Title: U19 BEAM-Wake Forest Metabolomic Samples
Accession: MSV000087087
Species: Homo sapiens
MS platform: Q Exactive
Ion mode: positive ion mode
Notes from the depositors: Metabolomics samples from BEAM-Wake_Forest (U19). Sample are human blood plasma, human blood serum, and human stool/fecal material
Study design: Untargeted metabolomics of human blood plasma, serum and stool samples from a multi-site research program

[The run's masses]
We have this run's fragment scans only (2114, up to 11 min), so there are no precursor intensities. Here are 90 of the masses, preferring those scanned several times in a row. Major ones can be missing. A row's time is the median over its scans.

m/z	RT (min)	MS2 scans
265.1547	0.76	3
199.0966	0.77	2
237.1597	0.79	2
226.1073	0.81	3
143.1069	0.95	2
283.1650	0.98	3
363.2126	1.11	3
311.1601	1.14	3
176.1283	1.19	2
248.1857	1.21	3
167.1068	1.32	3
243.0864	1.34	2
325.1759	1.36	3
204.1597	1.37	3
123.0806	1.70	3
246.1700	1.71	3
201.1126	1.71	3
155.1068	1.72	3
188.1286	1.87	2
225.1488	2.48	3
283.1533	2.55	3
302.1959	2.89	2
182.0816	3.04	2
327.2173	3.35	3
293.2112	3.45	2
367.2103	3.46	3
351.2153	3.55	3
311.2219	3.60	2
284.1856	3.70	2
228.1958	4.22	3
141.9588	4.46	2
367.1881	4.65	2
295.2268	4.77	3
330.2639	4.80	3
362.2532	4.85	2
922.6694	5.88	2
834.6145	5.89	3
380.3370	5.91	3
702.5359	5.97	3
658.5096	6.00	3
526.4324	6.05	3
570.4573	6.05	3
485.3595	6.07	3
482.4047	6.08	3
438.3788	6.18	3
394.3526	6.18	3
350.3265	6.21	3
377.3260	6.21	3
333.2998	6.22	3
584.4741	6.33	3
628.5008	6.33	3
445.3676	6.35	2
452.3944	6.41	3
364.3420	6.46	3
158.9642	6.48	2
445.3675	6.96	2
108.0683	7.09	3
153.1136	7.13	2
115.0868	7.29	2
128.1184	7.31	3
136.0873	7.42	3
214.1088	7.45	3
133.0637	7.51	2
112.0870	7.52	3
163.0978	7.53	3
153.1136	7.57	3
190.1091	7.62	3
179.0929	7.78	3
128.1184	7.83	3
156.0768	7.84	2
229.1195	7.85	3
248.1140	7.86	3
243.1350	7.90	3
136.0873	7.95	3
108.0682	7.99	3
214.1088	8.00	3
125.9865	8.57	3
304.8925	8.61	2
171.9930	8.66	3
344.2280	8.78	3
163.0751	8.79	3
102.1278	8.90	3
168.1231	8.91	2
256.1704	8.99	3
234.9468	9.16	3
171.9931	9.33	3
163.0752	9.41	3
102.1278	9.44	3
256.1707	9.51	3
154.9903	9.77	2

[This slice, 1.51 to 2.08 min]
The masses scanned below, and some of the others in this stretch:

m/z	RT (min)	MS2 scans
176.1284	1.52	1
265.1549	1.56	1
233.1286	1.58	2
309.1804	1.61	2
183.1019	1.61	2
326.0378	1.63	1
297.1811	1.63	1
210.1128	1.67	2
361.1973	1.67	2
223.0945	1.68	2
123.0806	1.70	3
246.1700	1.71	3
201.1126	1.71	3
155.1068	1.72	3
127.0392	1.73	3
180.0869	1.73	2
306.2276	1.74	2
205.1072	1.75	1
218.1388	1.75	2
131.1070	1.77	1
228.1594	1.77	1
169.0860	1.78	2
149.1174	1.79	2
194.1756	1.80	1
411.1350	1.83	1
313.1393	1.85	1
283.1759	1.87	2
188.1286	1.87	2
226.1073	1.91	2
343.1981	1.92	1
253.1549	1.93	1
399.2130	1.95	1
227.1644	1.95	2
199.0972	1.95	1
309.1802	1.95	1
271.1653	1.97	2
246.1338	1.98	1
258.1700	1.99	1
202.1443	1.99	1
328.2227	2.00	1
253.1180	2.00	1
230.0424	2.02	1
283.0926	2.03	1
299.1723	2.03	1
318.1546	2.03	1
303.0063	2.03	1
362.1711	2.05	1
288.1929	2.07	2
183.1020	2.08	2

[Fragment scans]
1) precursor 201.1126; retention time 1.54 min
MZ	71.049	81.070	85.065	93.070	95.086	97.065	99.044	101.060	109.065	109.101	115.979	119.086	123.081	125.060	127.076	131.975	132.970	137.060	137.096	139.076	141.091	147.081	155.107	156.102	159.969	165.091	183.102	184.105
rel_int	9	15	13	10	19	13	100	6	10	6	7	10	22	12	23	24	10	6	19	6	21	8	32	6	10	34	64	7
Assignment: Neutral losses: H2O to 183.102, 2 H2O to 165.091, CH2O2 to 155.107, C2H4O2 to 141.091. C10H17O4+; most likely C10H16O4 as [M+H]+. No structure assigned. Confidence 0.88.
Structure candidates for C10H16O4 [M+H]+, most likely first: 0.31 6,9-dioxo-decanoic acid, CC(=O)CCC(=O)CCCCC(=O)O; 0.69 not listed

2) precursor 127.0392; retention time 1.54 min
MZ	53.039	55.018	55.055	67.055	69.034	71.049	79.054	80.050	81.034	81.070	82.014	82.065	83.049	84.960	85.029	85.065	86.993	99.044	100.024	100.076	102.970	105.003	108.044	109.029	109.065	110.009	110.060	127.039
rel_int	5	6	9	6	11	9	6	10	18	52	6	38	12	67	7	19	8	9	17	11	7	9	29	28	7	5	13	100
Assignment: Neutral losses: H2O to 109.029, CO to 99.044, CO2 to 83.049, CH2O2 to 81.034. Tentative composition C6H7O3+. This scan alone may not settle the call. Some main peaks are unassigned, so the spectrum may be mixed.

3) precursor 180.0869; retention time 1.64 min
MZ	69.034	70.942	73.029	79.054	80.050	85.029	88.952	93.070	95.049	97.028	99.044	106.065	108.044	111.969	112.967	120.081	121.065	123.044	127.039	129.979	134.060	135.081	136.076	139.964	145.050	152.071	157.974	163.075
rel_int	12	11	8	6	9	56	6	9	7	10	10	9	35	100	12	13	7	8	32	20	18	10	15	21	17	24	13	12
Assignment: Neutral losses: H2O + NH3 to 145.050. Composition C6H14NO5+; not identified further. Some main peaks are unassigned, so the spectrum may be mixed.

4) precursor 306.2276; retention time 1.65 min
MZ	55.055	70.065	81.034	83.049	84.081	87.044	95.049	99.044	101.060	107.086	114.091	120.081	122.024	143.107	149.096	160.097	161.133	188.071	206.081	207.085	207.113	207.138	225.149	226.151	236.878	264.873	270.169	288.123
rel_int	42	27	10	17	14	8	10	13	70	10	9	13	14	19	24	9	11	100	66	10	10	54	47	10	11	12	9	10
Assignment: Tentative composition C15H32NO5+. This scan alone may not settle the call. Confidence 0.76.

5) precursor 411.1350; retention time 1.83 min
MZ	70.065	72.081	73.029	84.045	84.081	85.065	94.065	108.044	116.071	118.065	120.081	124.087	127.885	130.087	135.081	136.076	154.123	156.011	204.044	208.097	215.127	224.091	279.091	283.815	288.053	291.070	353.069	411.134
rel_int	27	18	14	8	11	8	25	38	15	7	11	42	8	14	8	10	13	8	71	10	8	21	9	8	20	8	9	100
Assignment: Small ions: 124.087 C6H10N3+, 108.044 C6H6NO+, 94.065 C6H8N+, 72.081 C4H10N+, 70.065 C4H8N+. Often a marker: 70.065 (proline immonium); isomers are possible.

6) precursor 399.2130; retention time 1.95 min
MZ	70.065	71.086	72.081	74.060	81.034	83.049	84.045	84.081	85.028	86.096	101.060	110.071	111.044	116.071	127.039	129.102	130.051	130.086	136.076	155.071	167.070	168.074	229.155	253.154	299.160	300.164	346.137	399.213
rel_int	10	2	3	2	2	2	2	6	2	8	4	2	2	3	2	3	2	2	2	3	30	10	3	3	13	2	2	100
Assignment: Small ions: 155.071 C8H11O3+, 101.060 C5H9O2+, 86.096 C5H12N+, 84.081 C5H10N+, 70.065 C4H8N+. Often a marker: 86.096 (leucine or isoleucine immonium), 84.081 (lysine or pipecolate immonium), 70.065 (proline immonium); isomers are possible.

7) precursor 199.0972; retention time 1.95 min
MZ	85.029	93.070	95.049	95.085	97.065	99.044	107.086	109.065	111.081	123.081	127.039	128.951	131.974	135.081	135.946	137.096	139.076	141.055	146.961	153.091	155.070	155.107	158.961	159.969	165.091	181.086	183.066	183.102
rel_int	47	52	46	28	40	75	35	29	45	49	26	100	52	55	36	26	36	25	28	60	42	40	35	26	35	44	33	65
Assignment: Neutral losses: H2O to 181.086, CO2 to 155.107, CH2O2 to 153.091, CH2O2 + H2O to 135.081. Small ions: 135.081 C9H11O+, 123.081 C8H11O+, 99.044 C5H7O2+, 93.070 C7H9+, 85.029 C4H5O2+.

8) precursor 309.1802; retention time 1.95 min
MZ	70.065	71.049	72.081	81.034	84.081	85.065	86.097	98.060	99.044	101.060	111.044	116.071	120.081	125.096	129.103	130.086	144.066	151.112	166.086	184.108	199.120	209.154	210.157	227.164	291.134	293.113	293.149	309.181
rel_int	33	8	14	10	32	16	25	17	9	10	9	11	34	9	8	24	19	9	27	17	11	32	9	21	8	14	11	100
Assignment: Tentative composition C16H25N2O4+. This scan alone may not settle the call. Confidence 0.68.

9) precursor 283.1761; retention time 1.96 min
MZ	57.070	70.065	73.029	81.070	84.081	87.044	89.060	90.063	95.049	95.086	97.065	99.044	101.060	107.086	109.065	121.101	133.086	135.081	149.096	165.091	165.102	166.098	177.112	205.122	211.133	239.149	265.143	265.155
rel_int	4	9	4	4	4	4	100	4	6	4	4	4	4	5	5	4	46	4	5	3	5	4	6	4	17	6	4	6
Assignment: C12H27O7+; most likely C12H26O7 as [M+H]+. No structure assigned. Confidence 0.85.

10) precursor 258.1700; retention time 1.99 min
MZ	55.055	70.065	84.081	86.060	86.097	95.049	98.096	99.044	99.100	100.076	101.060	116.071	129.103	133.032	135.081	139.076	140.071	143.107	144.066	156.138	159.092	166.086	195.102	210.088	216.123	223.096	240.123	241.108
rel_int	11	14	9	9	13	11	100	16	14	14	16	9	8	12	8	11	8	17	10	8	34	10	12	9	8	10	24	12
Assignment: Fragment formulas: 143.107 C8H15O2+, 98.096 C6H12N+. Tentative composition C13H24NO4+. Confidence 0.81.

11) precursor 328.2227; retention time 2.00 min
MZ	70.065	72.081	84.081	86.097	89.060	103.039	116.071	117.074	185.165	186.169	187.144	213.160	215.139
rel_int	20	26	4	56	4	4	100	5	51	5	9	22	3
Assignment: C16H30N3O4+; most likely C16H29N3O4 as [M+H]+. No structure assigned. Confidence 0.98. Likely class: Carboxylic acids and derivatives.
Structure candidates for C16H29N3O4 [M+H]+, most likely first: 0.10 Ile-Val-Pro, CCC(C)C(N)C(=O)NC(C(=O)N1CCCC1C(=O)O)C(C)C; 0.08 Val-Ile-Pro, CCC(C)C(NC(=O)C(N)C(C)C)C(=O)N1CCCC1C(=O)O; 0.06 Leu-Val-Pro, CC(C)CC(N)C(=O)NC(C(=O)N1CCCC1C(=O)O)C(C)C; 0.04 Val-Leu-Pro, CC(C)CC(NC(=O)C(N)C(C)C)C(=O)N1CCCC1C(=O)O; 0.72 not listed

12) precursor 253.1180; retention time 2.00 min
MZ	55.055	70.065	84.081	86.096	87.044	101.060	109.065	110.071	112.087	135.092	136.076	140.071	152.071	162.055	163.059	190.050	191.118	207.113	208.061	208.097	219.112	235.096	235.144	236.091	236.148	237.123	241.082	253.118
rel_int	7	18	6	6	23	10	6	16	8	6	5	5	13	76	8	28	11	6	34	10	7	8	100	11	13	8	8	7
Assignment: Neutral losses: NH3 to 236.091, C2H7N to 208.061, C3H9NO2 to 162.055. Composition C12H17N2O4+; not identified further. Confidence 1.00.

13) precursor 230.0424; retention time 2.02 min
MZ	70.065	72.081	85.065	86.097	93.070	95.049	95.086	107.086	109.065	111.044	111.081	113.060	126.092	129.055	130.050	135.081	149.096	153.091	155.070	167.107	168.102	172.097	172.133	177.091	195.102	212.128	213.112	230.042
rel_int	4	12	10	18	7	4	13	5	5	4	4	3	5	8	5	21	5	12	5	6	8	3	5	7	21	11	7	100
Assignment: Tentative composition C10H9NNaO4+. Another ion of the same compound would help confirm this.

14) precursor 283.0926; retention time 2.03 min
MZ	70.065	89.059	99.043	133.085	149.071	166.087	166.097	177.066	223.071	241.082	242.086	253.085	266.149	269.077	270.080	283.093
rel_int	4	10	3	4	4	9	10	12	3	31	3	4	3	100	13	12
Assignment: Neutral losses: C2H2O to 241.082. Tentative composition C12H15N2O6+. Confidence 0.57.

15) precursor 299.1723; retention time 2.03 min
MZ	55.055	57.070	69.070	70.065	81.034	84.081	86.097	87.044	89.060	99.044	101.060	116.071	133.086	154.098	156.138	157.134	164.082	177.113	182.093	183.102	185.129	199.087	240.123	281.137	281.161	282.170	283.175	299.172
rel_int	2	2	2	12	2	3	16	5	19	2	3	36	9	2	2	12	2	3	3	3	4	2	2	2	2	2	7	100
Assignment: Small ions: 157.134 C8H17N2O+, 116.071 C5H10NO2+, 89.060 C4H9O2+, 86.097 C5H12N+, 70.065 C4H8N+. Often a marker: 89.060 (polyethylene glycol unit), 86.097 (leucine or isoleucine immonium), 70.065 (proline immonium); isomers are possible. Candidate ion formulas, none certain: C13H23N4O4+ 0.48.

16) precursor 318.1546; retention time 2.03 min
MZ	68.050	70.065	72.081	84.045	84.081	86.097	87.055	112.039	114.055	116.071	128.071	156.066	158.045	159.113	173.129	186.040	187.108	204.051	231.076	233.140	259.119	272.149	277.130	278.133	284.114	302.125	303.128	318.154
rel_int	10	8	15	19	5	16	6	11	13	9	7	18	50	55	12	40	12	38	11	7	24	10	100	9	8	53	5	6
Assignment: Neutral losses: CH2O2 to 272.149. Tentative composition C14H24NO7+. Confidence 0.78.

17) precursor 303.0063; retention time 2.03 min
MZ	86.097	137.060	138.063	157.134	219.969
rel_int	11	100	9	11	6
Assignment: Small ions: 86.097 C5H12N+.

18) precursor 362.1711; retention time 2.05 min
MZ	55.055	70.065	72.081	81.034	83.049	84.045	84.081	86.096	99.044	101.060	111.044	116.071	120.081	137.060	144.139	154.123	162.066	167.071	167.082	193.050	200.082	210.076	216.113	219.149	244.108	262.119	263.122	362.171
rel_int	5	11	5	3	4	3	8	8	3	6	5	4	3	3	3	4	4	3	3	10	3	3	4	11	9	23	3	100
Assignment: Neutral losses: C6H10O4 to 216.113. Small ions: 101.060 C5H9O2+, 86.096 C5H12N+, 84.081 C5H10N+, 70.065 C4H8N+, 55.055 C4H7+. Often a marker: 86.096 (leucine or isoleucine immonium), 84.081 (lysine or pipecolate immonium), 70.065 (proline immonium); isomers are possible. Candidate ion formulas, none certain: C18H24N3O5+ 0.83. Top candidate: [M+H]+ of C18H23N3O5.

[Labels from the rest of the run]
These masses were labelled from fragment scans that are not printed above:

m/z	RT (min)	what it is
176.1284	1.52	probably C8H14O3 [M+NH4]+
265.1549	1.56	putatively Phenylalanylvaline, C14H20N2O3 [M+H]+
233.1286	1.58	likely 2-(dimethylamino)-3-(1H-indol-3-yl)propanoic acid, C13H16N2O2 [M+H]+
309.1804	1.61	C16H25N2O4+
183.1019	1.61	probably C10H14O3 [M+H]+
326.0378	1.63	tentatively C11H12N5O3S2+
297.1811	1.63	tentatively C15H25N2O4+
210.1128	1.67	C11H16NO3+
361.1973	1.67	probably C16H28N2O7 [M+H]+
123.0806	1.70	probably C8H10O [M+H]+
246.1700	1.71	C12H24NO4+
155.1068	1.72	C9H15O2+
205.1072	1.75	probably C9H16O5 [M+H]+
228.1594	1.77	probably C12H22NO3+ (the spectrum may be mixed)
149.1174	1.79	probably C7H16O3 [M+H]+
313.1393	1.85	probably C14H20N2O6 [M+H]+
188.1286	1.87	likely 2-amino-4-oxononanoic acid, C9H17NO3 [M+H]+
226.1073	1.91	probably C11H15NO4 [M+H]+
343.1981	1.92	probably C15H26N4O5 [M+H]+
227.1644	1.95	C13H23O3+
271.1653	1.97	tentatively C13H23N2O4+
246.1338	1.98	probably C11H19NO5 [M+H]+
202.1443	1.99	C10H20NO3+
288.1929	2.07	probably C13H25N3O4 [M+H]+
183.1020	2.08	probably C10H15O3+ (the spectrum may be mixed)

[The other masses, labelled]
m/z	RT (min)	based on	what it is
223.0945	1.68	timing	probably [M+Na]+ of the molecule that gives 201.1126 (C10H16O4)
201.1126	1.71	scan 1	probably C10H16O4 [M+H]+
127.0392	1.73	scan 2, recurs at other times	tentatively C6H7O3+ (the spectrum may be mixed) (perhaps background, or a peak's tail)
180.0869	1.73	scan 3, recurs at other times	probably C6H14NO5+ (the spectrum may be mixed) (perhaps background, or a peak's tail)
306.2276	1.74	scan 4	tentatively C15H32NO5+
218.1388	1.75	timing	probably [M+NH4]+ of the molecule that gives 201.1126 (C10H16O4)
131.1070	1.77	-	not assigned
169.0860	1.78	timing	probably [M+H-2H2O]+ of the molecule that gives 205.1072 (C9H16O5)
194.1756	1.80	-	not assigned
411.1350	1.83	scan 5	not assigned
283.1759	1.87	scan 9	probably C12H26O7 [M+H]+
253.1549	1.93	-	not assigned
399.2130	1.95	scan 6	not assigned
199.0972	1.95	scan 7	not assigned
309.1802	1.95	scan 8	tentatively C16H25N2O4+
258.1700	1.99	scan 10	tentatively C13H24NO4+
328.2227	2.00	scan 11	probably C16H29N3O4 [M+H]+
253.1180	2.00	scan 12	C12H17N2O4+
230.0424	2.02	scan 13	tentatively C10H9NNaO4+
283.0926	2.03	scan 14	tentatively C12H15N2O6+
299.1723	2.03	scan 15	not assigned
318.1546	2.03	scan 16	tentatively C14H24NO7+
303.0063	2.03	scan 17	not assigned
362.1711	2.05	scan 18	not assigned

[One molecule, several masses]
- At 1.71 min, 3 masses probably come from one molecule, C10H16O4: 201.1126 [M+H]+, 223.0945 [M+Na]+ and 218.1388 [M+NH4]+.
- At 1.75 min, 2 masses probably come from one molecule, C9H16O5: 205.1072 [M+H]+ and 169.0860 [M+H-2H2O]+.